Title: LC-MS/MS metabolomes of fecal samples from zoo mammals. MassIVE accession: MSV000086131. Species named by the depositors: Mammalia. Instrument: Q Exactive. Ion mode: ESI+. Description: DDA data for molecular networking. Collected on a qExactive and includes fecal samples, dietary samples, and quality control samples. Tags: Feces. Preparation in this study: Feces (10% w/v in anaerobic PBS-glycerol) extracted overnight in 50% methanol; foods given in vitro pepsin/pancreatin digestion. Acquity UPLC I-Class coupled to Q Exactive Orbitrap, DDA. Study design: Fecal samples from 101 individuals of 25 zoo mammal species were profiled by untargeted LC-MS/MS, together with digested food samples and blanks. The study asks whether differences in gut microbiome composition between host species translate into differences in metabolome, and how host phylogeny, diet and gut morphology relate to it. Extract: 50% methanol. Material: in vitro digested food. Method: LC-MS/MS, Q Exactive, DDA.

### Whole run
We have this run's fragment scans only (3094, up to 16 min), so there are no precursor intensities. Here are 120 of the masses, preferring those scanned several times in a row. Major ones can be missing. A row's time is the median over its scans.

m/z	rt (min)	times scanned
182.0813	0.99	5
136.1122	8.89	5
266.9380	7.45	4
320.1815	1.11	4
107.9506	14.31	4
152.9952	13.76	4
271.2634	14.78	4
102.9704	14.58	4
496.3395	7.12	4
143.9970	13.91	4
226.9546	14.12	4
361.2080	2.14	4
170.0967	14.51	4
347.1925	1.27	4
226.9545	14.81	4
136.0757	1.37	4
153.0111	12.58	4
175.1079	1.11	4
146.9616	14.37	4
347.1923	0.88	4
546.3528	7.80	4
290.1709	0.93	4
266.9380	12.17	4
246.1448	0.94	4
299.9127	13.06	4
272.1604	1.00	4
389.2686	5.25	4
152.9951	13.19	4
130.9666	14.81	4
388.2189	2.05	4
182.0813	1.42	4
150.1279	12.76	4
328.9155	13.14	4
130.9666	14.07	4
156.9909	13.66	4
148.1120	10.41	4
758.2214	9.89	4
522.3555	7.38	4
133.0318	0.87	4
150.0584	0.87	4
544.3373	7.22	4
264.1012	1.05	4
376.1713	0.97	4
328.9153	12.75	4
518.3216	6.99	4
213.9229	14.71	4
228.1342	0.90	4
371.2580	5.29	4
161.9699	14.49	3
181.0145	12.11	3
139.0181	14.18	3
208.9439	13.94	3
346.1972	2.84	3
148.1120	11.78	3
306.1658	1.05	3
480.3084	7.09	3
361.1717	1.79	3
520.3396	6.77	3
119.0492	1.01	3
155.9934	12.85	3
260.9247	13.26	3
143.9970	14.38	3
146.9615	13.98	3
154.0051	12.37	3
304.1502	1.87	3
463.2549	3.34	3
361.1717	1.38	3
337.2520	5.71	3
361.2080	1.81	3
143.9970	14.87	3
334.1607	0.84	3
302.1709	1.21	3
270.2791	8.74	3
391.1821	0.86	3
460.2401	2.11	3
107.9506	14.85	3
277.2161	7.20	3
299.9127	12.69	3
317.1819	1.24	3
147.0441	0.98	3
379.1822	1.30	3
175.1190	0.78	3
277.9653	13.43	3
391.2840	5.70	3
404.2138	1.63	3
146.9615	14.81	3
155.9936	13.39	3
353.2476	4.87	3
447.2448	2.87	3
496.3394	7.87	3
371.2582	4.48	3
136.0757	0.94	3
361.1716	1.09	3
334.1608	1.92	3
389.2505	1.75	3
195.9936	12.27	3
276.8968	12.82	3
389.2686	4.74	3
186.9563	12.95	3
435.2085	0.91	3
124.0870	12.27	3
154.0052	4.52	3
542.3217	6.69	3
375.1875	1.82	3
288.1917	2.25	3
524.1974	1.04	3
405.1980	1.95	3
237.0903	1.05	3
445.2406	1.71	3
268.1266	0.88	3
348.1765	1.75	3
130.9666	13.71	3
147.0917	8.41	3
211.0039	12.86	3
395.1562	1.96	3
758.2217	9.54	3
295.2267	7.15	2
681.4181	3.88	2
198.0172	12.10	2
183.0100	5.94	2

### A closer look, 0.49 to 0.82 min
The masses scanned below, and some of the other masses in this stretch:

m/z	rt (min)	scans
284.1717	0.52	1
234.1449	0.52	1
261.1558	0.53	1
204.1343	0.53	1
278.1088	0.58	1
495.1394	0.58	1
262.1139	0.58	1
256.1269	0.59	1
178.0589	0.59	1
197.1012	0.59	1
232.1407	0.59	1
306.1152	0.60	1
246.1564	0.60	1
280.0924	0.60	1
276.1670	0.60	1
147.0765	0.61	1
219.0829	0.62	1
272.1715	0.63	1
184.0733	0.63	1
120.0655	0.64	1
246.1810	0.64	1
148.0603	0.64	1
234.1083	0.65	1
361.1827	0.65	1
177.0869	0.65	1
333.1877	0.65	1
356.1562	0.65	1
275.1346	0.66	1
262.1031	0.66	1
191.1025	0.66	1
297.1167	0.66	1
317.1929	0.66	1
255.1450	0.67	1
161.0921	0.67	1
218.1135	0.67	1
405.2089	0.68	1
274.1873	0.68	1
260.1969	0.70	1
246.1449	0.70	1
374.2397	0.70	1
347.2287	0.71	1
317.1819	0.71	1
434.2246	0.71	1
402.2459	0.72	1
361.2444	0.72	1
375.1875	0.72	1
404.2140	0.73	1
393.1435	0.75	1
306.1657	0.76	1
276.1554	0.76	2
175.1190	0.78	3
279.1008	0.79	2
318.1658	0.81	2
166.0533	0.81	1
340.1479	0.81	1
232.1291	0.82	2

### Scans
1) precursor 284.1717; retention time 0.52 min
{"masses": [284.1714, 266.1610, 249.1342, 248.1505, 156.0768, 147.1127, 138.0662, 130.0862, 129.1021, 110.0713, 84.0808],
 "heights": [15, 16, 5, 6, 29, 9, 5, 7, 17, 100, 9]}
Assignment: [M+H]+ of C12H21N5O3; a weak lead is Histidinyl-Lysine, NCCCCC(NC(=O)C(N)Cc1c[nH]cn1)C(=O)O or something close to it. Class: Carboxylic acids and derivatives.
Peak assignments:
- 84.0808 = C5H10N+
- 110.0713 = C5H8N3+
- 129.1021 = C6H13N2O+
- 130.0862 = C6H12NO2+
- 138.0662 = C6H8N3O+
- 147.1127 = C6H15N2O2+
- 156.0768 = C6H10N3O2+
- 248.1505 = C12H18N5O+ (2 H2O lost)
- 249.1342 = C12H17N4O2+ (H2O + NH3 lost)
- 266.1610 = C12H20N5O2+ (H2O lost)
- 284.1714 = C12H22N5O3+ precursor

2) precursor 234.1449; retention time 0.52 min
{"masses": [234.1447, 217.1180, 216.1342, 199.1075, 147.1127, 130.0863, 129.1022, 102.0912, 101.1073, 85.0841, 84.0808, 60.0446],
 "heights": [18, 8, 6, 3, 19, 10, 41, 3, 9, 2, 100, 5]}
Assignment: Likely Seryl-lysine, NCCCCC(NC(=O)C(N)CO)C(=O)O or a close isomer (C9H19N3O4, [M+H]+). Class: Carboxylic acids and derivatives.
Peak assignments:
- 60.0446 = C2H6NO+
- 84.0808 = C5H10N+
- 101.1073 = C5H13N2+
- 129.1022 = C6H13N2O+
- 130.0863 = C6H12NO2+
- 147.1127 = C6H15N2O2+ (C3H5NO2 lost)
- 216.1342 = C9H18N3O3+ (H2O lost)
- 217.1180 = C9H17N2O4+ (NH3 lost)
- 234.1447 = C9H20N3O4+ precursor

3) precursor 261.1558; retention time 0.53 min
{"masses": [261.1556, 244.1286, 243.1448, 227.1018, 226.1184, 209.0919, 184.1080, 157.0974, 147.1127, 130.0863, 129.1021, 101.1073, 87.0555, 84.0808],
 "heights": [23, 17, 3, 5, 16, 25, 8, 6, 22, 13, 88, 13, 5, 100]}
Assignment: [M+H]+ of C10H20N4O4; a weak lead is Asparaginyl-Lysine, NCCCCC(NC(=O)C(N)CC(N)=O)C(=O)O or something close to it.
Peak assignments:
- 84.0808 = C5H10N+
- 87.0555 = C3H7N2O+
- 101.1073 = C5H13N2+
- 129.1021 = C6H13N2O+
- 130.0863 = C6H12NO2+
- 147.1127 = C6H15N2O2+
- 157.0974 = C7H13N2O2+
- 184.1080 = C8H14N3O2+ (C2H7NO2 lost)
- 226.1184 = C10H16N3O3+ (H2O + NH3 lost)
- 244.1286 = C10H18N3O4+ (NH3 lost)
- 261.1556 = C10H21N4O4+ precursor

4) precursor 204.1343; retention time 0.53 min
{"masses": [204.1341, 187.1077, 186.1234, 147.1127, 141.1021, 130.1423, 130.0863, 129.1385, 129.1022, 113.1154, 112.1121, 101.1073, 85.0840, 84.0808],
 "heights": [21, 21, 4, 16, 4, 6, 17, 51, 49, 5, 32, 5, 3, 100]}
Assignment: Likely GK dipeptide, NCCCCC(NC(=O)CN)C(=O)O or a close isomer (C8H17N3O3, [M+H]+). Class: Carboxylic acids and derivatives.
Peak assignments:
- 84.0808 = C5H10N+
- 101.1073 = C5H13N2+
- 112.1121 = C7H14N+ (CH4N2O3 lost)
- 129.1022 = C6H13N2O+ (C2H5NO2 lost)
- 129.1385 = C7H17N2+ (CHNO3 lost)
- 130.0863 = C6H12NO2+ (C2H6N2O lost)
- 141.1021 = C7H13N2O+ (CH5NO2 lost)
- 147.1127 = C6H15N2O2+ (C2H3NO lost)
- 186.1234 = C8H16N3O2+ (H2O lost)
- 187.1077 = C8H15N2O3+ (NH3 lost)
- 204.1341 = C8H18N3O3+ precursor

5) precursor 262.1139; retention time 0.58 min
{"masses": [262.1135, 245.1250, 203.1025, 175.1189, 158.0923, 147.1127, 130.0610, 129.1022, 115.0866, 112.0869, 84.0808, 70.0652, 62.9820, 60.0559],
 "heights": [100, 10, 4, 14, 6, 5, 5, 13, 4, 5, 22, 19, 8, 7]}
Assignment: Low-mass fragments fit 158.0923 C6H12N3O2+. Ranked ion formulas (unconfirmed): C8H16N5O5+ 0.44. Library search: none.

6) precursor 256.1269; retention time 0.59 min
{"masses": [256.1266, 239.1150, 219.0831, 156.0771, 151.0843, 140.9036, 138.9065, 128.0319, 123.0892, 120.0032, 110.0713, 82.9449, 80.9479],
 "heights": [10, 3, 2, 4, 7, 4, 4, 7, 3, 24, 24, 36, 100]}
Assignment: Elutes with scan 2, and together they fit one molecule, C9H19N3O4, as [M+H]+ there and [M+Na]+ here. That would make the ion C9H19N3NaO4+.

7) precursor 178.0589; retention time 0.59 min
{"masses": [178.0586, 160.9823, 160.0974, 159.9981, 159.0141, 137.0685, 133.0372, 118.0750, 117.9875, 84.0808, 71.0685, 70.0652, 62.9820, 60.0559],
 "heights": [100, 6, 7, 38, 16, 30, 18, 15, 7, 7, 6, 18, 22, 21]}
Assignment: Ion formula probably C6H9N3NaO2+.

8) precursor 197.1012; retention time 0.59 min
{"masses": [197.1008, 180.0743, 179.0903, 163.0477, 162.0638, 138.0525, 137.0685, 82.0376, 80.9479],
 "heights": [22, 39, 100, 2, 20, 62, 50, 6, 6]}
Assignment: Level 2: Arginine | C6H14N4O2 | [M+Na]+ | N=C(N)NCCCC(N)C(=O)O.
Peak assignments:
- 137.0685 = C5H10N2NaO+ (CH4N2O lost)
- 138.0525 = C5H9NNaO2+ (CH5N3 lost)
- 179.0903 = C6H12N4NaO+ (H2O lost)
- 180.0743 = C6H11N3NaO2+ (NH3 lost)
- 197.1008 = C6H14N4NaO2+ precursor

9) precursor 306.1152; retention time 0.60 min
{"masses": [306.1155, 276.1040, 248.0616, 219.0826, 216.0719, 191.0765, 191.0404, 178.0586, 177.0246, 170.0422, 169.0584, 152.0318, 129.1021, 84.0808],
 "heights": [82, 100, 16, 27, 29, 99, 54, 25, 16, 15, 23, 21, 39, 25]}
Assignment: Neutral losses: CH2O to 276.1040. Low-mass fragments fit 129.1021 C6H13N2O+, 84.0808 C5H10N+. No formula scored well. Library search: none.

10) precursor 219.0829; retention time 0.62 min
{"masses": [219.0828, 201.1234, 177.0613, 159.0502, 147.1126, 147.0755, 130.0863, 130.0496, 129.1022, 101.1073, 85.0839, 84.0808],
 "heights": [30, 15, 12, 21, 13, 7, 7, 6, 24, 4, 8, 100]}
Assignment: Comes out with scan 8, and together they fit one molecule, C6H14N4O2, as [M+Na]+ there and [M+2Na-H]+ here. Going by this scan only: No formula scored well. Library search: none.

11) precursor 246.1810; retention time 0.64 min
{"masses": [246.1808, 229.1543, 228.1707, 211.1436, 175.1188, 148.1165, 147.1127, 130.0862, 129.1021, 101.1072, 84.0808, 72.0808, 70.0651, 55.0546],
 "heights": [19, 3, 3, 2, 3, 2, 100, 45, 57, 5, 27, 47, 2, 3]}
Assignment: [M+H]+ of C11H23N3O3; a weak lead is Valyllysine, CC(C)C(N)C(=O)NC(CCCCN)C(=O)O or something close to it.
Peak assignments:
- 72.0808 = C4H10N+
- 84.0808 = C5H10N+
- 101.1072 = C5H13N2+
- 129.1021 = C6H13N2O+
- 130.0862 = C6H12NO2+
- 147.1127 = C6H15N2O2+ (C5H9NO lost)
- 246.1808 = C11H24N3O3+ precursor

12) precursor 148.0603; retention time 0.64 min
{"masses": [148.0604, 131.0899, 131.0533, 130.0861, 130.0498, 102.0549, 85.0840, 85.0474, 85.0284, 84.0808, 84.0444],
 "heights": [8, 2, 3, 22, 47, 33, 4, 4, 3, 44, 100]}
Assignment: Likely glutamic acid, NC(CCC(=O)O)C(=O)O or a close isomer (C5H9NO4, [M+H]+).
Peak assignments:
- 84.0444 = C4H6NO+ (CH2O2 + H2O lost)
- 102.0549 = C4H8NO2+ (CH2O2 lost)
- 130.0498 = C5H8NO3+ (H2O lost)
- 148.0604 = C5H10NO4+ precursor
Structure candidates for C5H9NO4 [M+H]+, most likely first:
- glutamic acid, NC(CCC(=O)O)C(=O)O, p=0.49
- not listed, p=0.51

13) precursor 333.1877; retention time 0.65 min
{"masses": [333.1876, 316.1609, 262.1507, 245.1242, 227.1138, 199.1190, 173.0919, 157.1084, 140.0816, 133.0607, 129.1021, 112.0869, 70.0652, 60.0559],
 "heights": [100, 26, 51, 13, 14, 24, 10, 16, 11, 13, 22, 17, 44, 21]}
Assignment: Ion formula probably C12H25N6O5+.
Peak assignments:
- 70.0652 = C4H8N+
- 112.0869 = C5H10N3+
- 129.1021 = C6H13N2O+
- 133.0607 = C4H9N2O3+
- 140.0816 = C6H10N3O+
- 157.1084 = C6H13N4O+
- 173.0919 = C7H13N2O3+
- 199.1190 = C8H15N4O2+
- 227.1138 = C9H15N4O3+
- 245.1242 = C9H17N4O4+ (C3H8N2O lost)
- 262.1507 = C9H20N5O4+ (C3H5NO lost)
- 316.1609 = C12H22N5O5+ (NH3 lost)
- 333.1876 = C12H25N6O5+ precursor
Structure candidates for C12H24N6O5 [M+H]+, most likely first:
- Arg-Ala-Ser, CC(NC(=O)C(N)CCCN=C(N)N)C(=O)NC(CO)C(=O)O, p=0.05
- Arg-Ser-Ala, CC(NC(=O)C(CO)NC(=O)C(N)CCCN=C(N)N)C(=O)O, p=0.05
- not listed, p=0.90

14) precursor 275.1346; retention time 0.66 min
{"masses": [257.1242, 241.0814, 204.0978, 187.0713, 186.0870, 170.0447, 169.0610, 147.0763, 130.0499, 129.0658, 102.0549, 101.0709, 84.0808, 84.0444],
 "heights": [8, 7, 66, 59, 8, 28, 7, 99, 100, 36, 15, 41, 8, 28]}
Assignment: [M+H]+ of C10H18N4O5; a weak lead is Ala-Gly-Gln, CC(N)C(=O)NCC(=O)NC(CCC(N)=O)C(=O)O or something close to it.
Peak assignments:
- 84.0444 = C4H6NO+
- 84.0808 = C5H10N+
- 101.0709 = C4H9N2O+
- 102.0549 = C4H8NO2+
- 129.0658 = C5H9N2O2+
- 130.0499 = C5H8NO3+
- 147.0763 = C5H11N2O3+
- 169.0610 = C7H9N2O3+
- 170.0447 = C7H8NO4+
- 186.0870 = C7H12N3O3+ (C3H7NO2 lost)
- 187.0713 = C7H11N2O4+ (C3H8N2O lost)
- 204.0978 = C7H14N3O4+ (C3H5NO lost)
- 257.1242 = C10H17N4O4+ (H2O lost)

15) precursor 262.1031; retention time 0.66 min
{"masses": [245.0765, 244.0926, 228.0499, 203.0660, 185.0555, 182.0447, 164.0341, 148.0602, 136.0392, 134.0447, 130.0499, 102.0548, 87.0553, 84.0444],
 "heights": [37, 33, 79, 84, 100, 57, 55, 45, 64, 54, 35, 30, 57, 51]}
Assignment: Likely Asn-Glu, NC(=O)CC(N)C(=O)NC(CCC(=O)O)C(=O)O or a close isomer (C9H15N3O6, [M+H]+). Class: Carboxylic acids and derivatives.
Peak assignments:
- 84.0444 = C4H6NO+
- 87.0553 = C3H7N2O+
- 102.0548 = C4H8NO2+
- 130.0499 = C5H8NO3+
- 134.0447 = C4H8NO4+
- 136.0392 = C7H6NO2+
- 148.0602 = C5H10NO4+
- 164.0341 = C8H6NO3+
- 182.0447 = C8H8NO4+
- 185.0555 = C7H9N2O4+ (C2H7NO2 lost)
- 203.0660 = C7H11N2O5+ (C2H5NO lost)
- 244.0926 = C9H14N3O5+ (H2O lost)
- 245.0765 = C9H13N2O6+ (NH3 lost)

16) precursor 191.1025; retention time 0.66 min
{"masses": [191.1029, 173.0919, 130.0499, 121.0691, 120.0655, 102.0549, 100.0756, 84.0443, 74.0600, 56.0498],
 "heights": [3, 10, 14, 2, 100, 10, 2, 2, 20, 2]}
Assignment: [M+H]+ of C7H14N2O4; a weak lead is alanyl-threonine, CC(N)C(=O)NC(C(=O)O)C(C)O or something close to it. Class: Carboxylic acids and derivatives.
Peak assignments:
- 74.0600 = C3H8NO+
- 102.0549 = C4H8NO2+ (C3H7NO2 lost)
- 120.0655 = C4H10NO3+ (C3H5NO lost)
- 130.0499 = C5H8NO3+ (C2H7NO lost)
- 173.0919 = C7H13N2O3+ (H2O lost)
- 191.1029 = C7H15N2O4+ precursor

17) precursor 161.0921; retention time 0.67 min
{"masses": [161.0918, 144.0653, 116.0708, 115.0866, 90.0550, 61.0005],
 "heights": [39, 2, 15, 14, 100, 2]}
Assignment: Likely alanyl-L-alanine, CC(N)C(=O)NC(C)C(=O)O or a close isomer (C6H12N2O3, [M+H]+). Class: Carboxylic acids and derivatives.
Peak assignments:
- 90.0550 = C3H8NO2+ (C3H5NO lost)
- 115.0866 = C5H11N2O+ (CH2O2 lost)
- 116.0708 = C5H10NO2+ (CH3NO lost)
- 161.0918 = C6H13N2O3+ precursor

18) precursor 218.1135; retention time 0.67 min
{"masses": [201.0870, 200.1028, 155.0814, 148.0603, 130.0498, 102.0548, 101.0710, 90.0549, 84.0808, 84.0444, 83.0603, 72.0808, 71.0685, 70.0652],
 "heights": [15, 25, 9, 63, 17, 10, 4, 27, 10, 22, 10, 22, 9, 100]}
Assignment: [M+H]+ of C8H15N3O4; a weak lead is H-Gln-Ala-OH, CC(NC(=O)C(N)CCC(N)=O)C(=O)O or something close to it. Class: Carboxylic acids and derivatives.
Peak assignments:
- 70.0652 = C4H8N+
- 72.0808 = C4H10N+
- 83.0603 = C4H7N2+
- 84.0444 = C4H6NO+
- 84.0808 = C5H10N+
- 90.0549 = C3H8NO2+
- 101.0710 = C4H9N2O+
- 102.0548 = C4H8NO2+
- 130.0498 = C5H8NO3+ (C3H8N2O lost)
- 148.0603 = C5H10NO4+ (C3H6N2 lost)
- 155.0814 = C7H11N2O2+ (CH5NO2 lost)
- 200.1028 = C8H14N3O3+ (H2O lost)
- 201.0870 = C8H13N2O4+ (NH3 lost)
Structure candidates for C8H15N3O4 [M+H]+, most likely first:
- H-Gln-Ala-OH, CC(NC(=O)C(N)CCC(N)=O)C(=O)O, p=0.36
- not listed, p=0.64

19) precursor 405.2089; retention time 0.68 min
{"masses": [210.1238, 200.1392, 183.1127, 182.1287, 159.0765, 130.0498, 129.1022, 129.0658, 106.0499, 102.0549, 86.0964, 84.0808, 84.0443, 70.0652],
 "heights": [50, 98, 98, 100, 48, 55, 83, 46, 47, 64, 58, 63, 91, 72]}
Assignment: Low-mass fragments fit 159.0765 C6H11N2O3+, 130.0498 C5H8NO3+, 129.1022 C6H13N2O+, 129.0658 C5H9N2O2+, 106.0499 C3H8NO3+, 102.0549 C4H8NO2+, 86.0964 C5H12N+, 84.0808 C5H10N+, 84.0443 C4H6NO+, 70.0652 C4H8N+. Ranked ion formulas (unconfirmed): C15H29N6O7+ 0.40. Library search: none.

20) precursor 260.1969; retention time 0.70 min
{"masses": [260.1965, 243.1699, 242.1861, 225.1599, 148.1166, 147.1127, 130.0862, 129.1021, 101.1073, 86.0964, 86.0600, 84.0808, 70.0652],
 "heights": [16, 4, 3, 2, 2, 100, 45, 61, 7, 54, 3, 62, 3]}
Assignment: Likely formula C12H25N3O3 ([M+H]+, ion C12H26N3O3+). Class: Carboxylic acids and derivatives.
Peak assignments:
- 84.0808 = C5H10N+
- 86.0964 = C5H12N+
- 101.1073 = C5H13N2+
- 129.1021 = C6H13N2O+
- 130.0862 = C6H12NO2+
- 147.1127 = C6H15N2O2+
- 260.1965 = C12H26N3O3+ precursor
Structure candidates for C12H25N3O3 [M+H]+, most likely first:
- isoleucyl-lysine, CCC(C)C(N)C(=O)NC(CCCCN)C(=O)O, p=0.20
- leucyllysine, CC(C)CC(N)C(=O)NC(CCCCN)C(=O)O, p=0.12
- not listed, p=0.68

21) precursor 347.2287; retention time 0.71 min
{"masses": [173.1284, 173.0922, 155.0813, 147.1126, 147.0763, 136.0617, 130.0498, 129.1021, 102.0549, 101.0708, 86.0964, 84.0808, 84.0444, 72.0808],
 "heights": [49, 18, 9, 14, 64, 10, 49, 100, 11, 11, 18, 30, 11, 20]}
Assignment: Likely formula C15H30N4O5 ([M+H]+, ion C15H31N4O5+). Class: Polypeptides.
Peak assignments:
- 72.0808 = C4H10N+
- 84.0444 = C4H6NO+
- 84.0808 = C5H10N+
- 86.0964 = C5H12N+
- 101.0708 = C4H9N2O+
- 102.0549 = C4H8NO2+
- 129.1021 = C6H13N2O+
- 130.0498 = C5H8NO3+
- 147.0763 = C5H11N2O3+
- 147.1126 = C6H15N2O2+
- 155.0813 = C7H11N2O2+
- 173.0922 = C7H13N2O3+
- 173.1284 = C8H17N2O2+
Structure candidates for C15H30N4O5 [M+H]+, most likely first:
- isoleucylseryllysine, CCC(C)C(N)C(=O)NC(CO)C(=O)NC(CCCCN)C(=O)O, p=0.13
- Leu-Ser-Lys, CC(C)CC(N)C(=O)NC(CO)C(=O)NC(CCCCN)C(=O)O, p=0.09
- serylisoleucyllysine, CCC(C)C(NC(=O)C(N)CO)C(=O)NC(CCCCN)C(=O)O, p=0.06
- serylleucyllysine, CC(C)CC(NC(=O)C(N)CO)C(=O)NC(CCCCN)C(=O)O, p=0.05
- not listed, p=0.67

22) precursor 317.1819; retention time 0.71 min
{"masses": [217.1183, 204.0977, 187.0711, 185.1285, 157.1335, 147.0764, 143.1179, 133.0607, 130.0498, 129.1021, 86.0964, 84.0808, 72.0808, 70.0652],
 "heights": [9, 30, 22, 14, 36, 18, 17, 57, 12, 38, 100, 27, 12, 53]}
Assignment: [M+H]+ of C13H24N4O5; a weak lead is Ile-Ala-Asn, CCC(C)C(N)C(=O)NC(C)C(=O)NC(CC(N)=O)C(=O)O or something close to it. Class: Polypeptides.
Peak assignments:
- 70.0652 = C4H8N+
- 72.0808 = C4H10N+
- 84.0808 = C5H10N+
- 86.0964 = C5H12N+
- 129.1021 = C6H13N2O+
- 130.0498 = C5H8NO3+
- 133.0607 = C4H9N2O3+
- 143.1179 = C7H15N2O+
- 147.0764 = C5H11N2O3+
- 157.1335 = C8H17N2O+
- 185.1285 = C9H17N2O2+
- 187.0711 = C7H11N2O4+
- 204.0977 = C7H14N3O4+
- 217.1183 = C9H17N2O4+
Structure candidates for C13H24N4O5 [M+H]+, most likely first:
- Ile-Ala-Asn, CCC(C)C(N)C(=O)NC(C)C(=O)NC(CC(N)=O)C(=O)O, p=0.41
- not listed, p=0.59

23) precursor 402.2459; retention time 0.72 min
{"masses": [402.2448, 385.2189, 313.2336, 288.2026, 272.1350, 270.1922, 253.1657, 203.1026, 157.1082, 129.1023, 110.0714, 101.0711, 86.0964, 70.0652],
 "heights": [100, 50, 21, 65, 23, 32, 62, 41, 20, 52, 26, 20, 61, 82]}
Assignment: Ion formula probably C16H32N7O5+. Class: Polypeptides.
Peak assignments:
- 70.0652 = C4H8N+
- 86.0964 = C5H12N+
- 101.0711 = C4H9N2O+
- 110.0714 = C5H8N3+
- 129.1023 = C6H13N2O+
- 157.1082 = C6H13N4O+
- 203.1026 = C8H15N2O4+
- 253.1657 = C12H21N4O2+
- 270.1922 = C12H24N5O2+
- 272.1350 = C10H18N5O4+
- 288.2026 = C12H26N5O3+
- 313.2336 = C14H29N6O2+ (C2H3NO3 lost)
- 385.2189 = C16H29N6O5+ (NH3 lost)
- 402.2448 = C16H32N7O5+ precursor
Structure candidates for C16H31N7O5 [M+H]+, most likely first:
- Arg-Ile-Asn, CCC(C)C(NC(=O)C(N)CCCN=C(N)N)C(=O)NC(CC(N)=O)C(=O)O, p=0.08
- Arg-Leu-Asn, CC(C)CC(NC(=O)C(N)CCCN=C(N)N)C(=O)NC(CC(N)=O)C(=O)O, p=0.08
- leucylasparagylarginine, CC(C)CC(N)C(=O)NC(CC(N)=O)C(=O)NC(CCCN=C(N)N)C(=O)O, p=0.06
- Leu-Arg-Asn, CC(C)CC(N)C(=O)NC(CCCN=C(N)N)C(=O)NC(CC(N)=O)C(=O)O, p=0.06
- Asn-Leu-Arg, CC(C)CC(NC(=O)C(N)CC(N)=O)C(=O)NC(CCCN=C(N)N)C(=O)O, p=0.04
- not listed, p=0.68

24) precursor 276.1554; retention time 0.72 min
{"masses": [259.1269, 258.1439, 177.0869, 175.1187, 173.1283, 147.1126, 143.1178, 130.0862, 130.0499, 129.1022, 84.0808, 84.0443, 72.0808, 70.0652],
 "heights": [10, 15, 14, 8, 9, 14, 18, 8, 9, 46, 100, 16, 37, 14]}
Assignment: Likely formula C11H21N3O5 ([M+H]+, ion C11H22N3O5+). Class: Carboxylic acids and derivatives.
Peak assignments:
- 70.0652 = C4H8N+
- 72.0808 = C4H10N+
- 84.0443 = C4H6NO+
- 84.0808 = C5H10N+
- 129.1022 = C6H13N2O+
- 130.0499 = C5H8NO3+
- 130.0862 = C6H12NO2+
- 143.1178 = C7H15N2O+
- 147.1126 = C6H15N2O2+
- 173.1283 = C8H17N2O2+
- 177.0869 = C6H13N2O4+ (C5H9NO lost)
- 258.1439 = C11H20N3O4+ (H2O lost)
Structure candidates for C11H21N3O5 [M+H]+, most likely first:
- H-Glu-Lys-OH, NCCCCC(NC(=O)C(N)CCC(=O)O)C(=O)O, p=0.44
- gamma-Glutamyllysine, NCCCCC(NC(=O)CCC(N)C(=O)O)C(=O)O, p=0.20
- lysylglutamic acid, NCCCCC(N)C(=O)NC(CCC(=O)O)C(=O)O, p=0.11
- not listed, p=0.25

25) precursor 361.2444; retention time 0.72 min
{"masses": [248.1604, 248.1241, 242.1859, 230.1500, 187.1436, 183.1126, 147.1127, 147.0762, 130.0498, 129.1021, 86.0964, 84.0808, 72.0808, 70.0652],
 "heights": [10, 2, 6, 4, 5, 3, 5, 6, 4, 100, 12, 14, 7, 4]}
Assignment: [M+H]+ of C16H32N4O5; a weak lead is Leu-Lys-Thr, CC(C)CC(N)C(=O)NC(CCCCN)C(=O)NC(C(=O)O)C(C)O or something close to it.
Peak assignments:
- 70.0652 = C4H8N+
- 72.0808 = C4H10N+
- 84.0808 = C5H10N+
- 86.0964 = C5H12N+
- 129.1021 = C6H13N2O+
- 147.0762 = C5H11N2O3+
- 147.1127 = C6H15N2O2+
- 187.1436 = C9H19N2O2+
- 242.1859 = C12H24N3O2+
- 248.1604 = C10H22N3O4+

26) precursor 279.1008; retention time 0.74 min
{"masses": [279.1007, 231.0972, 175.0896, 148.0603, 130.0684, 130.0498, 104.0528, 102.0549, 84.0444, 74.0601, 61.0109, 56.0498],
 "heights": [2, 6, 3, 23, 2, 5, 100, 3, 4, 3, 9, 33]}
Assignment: Likely formula C10H18N2O5S ([M+H]+, ion C10H19N2O5S+).
Peak assignments:
- 56.0498 = C3H6N+
- 61.0109 = C2H5S+
- 104.0528 = C4H10NS+
- 130.0498 = C5H8NO3+
- 148.0603 = C5H10NO4+
- 231.0972 = C9H15N2O5+ (CH4S lost)
- 279.1007 = C10H19N2O5S+ precursor
Structure candidates for C10H18N2O5S [M+H]+, most likely first:
- Met-Glu, CSCCC(N)C(=O)NC(CCC(=O)O)C(=O)O, p=0.59
- not listed, p=0.41

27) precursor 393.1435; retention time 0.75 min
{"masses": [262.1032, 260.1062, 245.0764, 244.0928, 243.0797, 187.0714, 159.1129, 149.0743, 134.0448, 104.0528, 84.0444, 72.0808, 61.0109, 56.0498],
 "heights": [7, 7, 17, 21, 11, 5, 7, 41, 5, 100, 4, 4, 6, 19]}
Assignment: [M+H]+ of C14H24N4O7S; a weak lead is Met-Gln-Asp, CSCCC(N)C(=O)NC(CCC(N)=O)C(=O)NC(CC(=O)O)C(=O)O or something close to it.
Peak assignments:
- 56.0498 = C3H6N+
- 61.0109 = C2H5S+
- 72.0808 = C4H10N+
- 84.0444 = C4H6NO+
- 104.0528 = C4H10NS+
- 134.0448 = C4H8NO4+
- 149.0743 = C5H13N2OS+
- 159.1129 = C7H15N2O2+
- 187.0714 = C7H11N2O4+
- 243.0797 = C10H15N2O3S+
- 244.0928 = C9H14N3O5+
- 245.0764 = C9H13N2O6+
- 260.1062 = C10H18N3O3S+
- 262.1032 = C9H16N3O6+
Structure candidates for C14H24N4O7S [M+H]+, most likely first:
- Met-Gln-Asp, CSCCC(N)C(=O)NC(CCC(N)=O)C(=O)NC(CC(=O)O)C(=O)O, p=0.40
- not listed, p=0.60

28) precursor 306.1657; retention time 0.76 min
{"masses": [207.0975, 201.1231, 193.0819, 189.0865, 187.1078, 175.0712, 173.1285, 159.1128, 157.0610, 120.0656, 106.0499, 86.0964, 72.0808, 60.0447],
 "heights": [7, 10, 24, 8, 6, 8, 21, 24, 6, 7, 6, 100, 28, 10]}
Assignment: [M+H]+ of C12H23N3O6; a weak lead is Leu-Ser-Ser, CC(C)CC(N)C(=O)NC(CO)C(=O)NC(CO)C(=O)O or something close to it.
Peak assignments:
- 60.0447 = C2H6NO+
- 72.0808 = C4H10N+
- 86.0964 = C5H12N+
- 106.0499 = C3H8NO3+
- 120.0656 = C4H10NO3+
- 157.0610 = C6H9N2O3+
- 159.1128 = C7H15N2O2+
- 173.1285 = C8H17N2O2+
- 175.0712 = C6H11N2O4+
- 187.1078 = C8H15N2O3+
- 189.0865 = C7H13N2O4+
- 193.0819 = C6H13N2O5+
- 201.1231 = C9H17N2O3+
- 207.0975 = C7H15N2O5+ (C5H9NO lost)
Structure candidates for C12H23N3O6 [M+H]+, most likely first:
- Leu-Ser-Ser, CC(C)CC(N)C(=O)NC(CO)C(=O)NC(CO)C(=O)O, p=0.39
- Ile-Ser-Ser, CCC(C)C(N)C(=O)NC(CO)C(=O)NC(CO)C(=O)O, p=0.08
- not listed, p=0.53

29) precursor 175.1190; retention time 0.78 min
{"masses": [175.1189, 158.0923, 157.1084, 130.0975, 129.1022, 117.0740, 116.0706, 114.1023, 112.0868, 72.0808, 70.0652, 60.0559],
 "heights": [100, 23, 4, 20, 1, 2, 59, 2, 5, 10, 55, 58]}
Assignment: C6H14N4O2, seen as [M+H]+. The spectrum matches Arginine, N=C(N)NCCCC(N)C(=O)O (MSI level 2). Belongs to Organic acids and derivatives / Carboxylic acids and derivatives.
Peak assignments:
- 70.0652 = C4H8N+
- 72.0808 = C4H10N+
- 112.0868 = C5H10N3+ (CH5NO2 lost)
- 114.1023 = C5H12N3+ (CH3NO2 lost)
- 116.0706 = C5H10NO2+ (piece *CCCC(N)C(=O)O)
- 130.0975 = C5H12N3O+ (CH3NO lost)
- 157.1084 = C6H13N4O+ (H2O lost)
- 158.0923 = C6H12N3O2+ (NH3 lost)
- 175.1189 = C6H15N4O2+ precursor

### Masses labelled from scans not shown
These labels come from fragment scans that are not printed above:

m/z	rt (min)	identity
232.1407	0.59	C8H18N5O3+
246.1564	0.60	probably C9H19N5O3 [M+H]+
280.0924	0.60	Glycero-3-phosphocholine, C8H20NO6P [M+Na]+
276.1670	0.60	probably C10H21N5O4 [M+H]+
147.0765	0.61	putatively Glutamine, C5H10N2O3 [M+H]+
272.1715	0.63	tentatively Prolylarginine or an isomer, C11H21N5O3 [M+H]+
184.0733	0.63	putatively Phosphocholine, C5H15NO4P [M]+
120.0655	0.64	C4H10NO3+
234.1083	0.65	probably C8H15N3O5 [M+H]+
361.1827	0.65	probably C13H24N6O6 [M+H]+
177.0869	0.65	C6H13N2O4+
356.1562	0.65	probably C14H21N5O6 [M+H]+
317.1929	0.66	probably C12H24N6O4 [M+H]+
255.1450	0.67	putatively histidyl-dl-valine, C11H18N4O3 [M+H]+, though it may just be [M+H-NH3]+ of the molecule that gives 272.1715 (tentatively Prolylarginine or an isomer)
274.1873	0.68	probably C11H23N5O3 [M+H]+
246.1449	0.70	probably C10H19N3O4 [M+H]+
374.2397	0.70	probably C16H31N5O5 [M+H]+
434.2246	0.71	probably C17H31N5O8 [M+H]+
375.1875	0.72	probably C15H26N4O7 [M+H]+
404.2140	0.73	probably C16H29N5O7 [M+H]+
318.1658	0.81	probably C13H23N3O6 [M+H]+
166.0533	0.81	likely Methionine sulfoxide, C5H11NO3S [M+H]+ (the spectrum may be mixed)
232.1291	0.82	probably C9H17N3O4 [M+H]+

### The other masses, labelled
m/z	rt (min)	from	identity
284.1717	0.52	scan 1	tentatively Histidinyl-Lysine or an isomer, C12H21N5O3 [M+H]+
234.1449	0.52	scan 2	likely Seryl-lysine or an isomer, C9H19N3O4 [M+H]+
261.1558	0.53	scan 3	tentatively Asparaginyl-Lysine or an isomer, C10H20N4O4 [M+H]+
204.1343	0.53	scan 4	likely GK dipeptide or an isomer, C8H17N3O3 [M+H]+
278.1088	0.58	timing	probably [M+2Na-H]+ of the molecule that gives 234.1449 (likely Seryl-lysine or an isomer)
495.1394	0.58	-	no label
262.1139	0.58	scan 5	no label
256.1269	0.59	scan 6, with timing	probably [M+Na]+ of the molecule that gives 234.1449 (likely Seryl-lysine or an isomer)
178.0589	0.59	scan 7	tentatively C6H9N3NaO2+
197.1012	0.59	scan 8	putatively Arginine, C6H14N4O2 [M+Na]+
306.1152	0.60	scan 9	no label
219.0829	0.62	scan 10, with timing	probably [M+2Na-H]+ of the molecule that gives 197.1012 (putatively Arginine)
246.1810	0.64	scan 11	tentatively Valyllysine or an isomer, C11H23N3O3 [M+H]+
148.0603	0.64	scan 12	likely glutamic acid or an isomer, C5H9NO4 [M+H]+
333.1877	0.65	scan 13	tentatively C12H25N6O5+
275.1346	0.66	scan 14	tentatively Ala-Gly-Gln or an isomer, C10H18N4O5 [M+H]+
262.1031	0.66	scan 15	likely Asn-Glu or an isomer, C9H15N3O6 [M+H]+
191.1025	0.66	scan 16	tentatively alanyl-threonine or an isomer, C7H14N2O4 [M+H]+
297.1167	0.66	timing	probably [M+Na]+ of the molecule that gives 275.1346 (tentatively Ala-Gly-Gln or an isomer)
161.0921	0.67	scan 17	likely alanyl-L-alanine or an isomer, C6H12N2O3 [M+H]+
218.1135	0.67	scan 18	tentatively H-Gln-Ala-OH or an isomer, C8H15N3O4 [M+H]+
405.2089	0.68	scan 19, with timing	probably [M+2Na-H]+ of the molecule that gives 361.2444 (tentatively Leu-Lys-Thr or an isomer)
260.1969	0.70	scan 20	probably C12H25N3O3 [M+H]+
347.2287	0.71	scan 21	probably C15H30N4O5 [M+H]+
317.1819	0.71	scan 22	tentatively Ile-Ala-Asn or an isomer, C13H24N4O5 [M+H]+
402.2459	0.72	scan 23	tentatively C16H32N7O5+
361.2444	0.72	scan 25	tentatively Leu-Lys-Thr or an isomer, C16H32N4O5 [M+H]+
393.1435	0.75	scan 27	tentatively Met-Gln-Asp or an isomer, C14H24N4O7S [M+H]+
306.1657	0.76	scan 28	tentatively Leu-Ser-Ser or an isomer, C12H23N3O6 [M+H]+
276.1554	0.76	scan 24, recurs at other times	probably C11H21N3O5 [M+H]+ (perhaps background, or a peak's tail)
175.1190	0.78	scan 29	putatively Arginine, C6H14N4O2 [M+H]+
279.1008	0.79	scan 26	probably C10H18N2O5S [M+H]+
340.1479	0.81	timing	probably [M+Na]+ of the molecule that gives 318.1658 (C13H23N3O6)

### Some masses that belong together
- At 0.52 min, 3 masses probably come from one molecule, likely Seryl-lysine or an isomer (C9H19N3O4): 234.1449 [M+H]+, 256.1269 [M+Na]+ and 278.1088 [M+2Na-H]+.
- At 0.59 min, 2 masses probably come from one molecule, putatively Arginine (C6H14N4O2): 197.1012 [M+Na]+ and 219.0829 [M+2Na-H]+.
- At 0.66 min, 2 masses probably come from one molecule, tentatively Ala-Gly-Gln or an isomer (C10H18N4O5): 275.1346 [M+H]+ and 297.1167 [M+Na]+.
- At 0.72 min, 2 masses probably come from one molecule, tentatively Leu-Lys-Thr or an isomer (C16H32N4O5): 361.2444 [M+H]+ and 405.2089 [M+2Na-H]+.
- At 0.81 min, 2 masses probably come from one molecule, C13H23N3O6: 318.1658 [M+H]+ and 340.1479 [M+Na]+.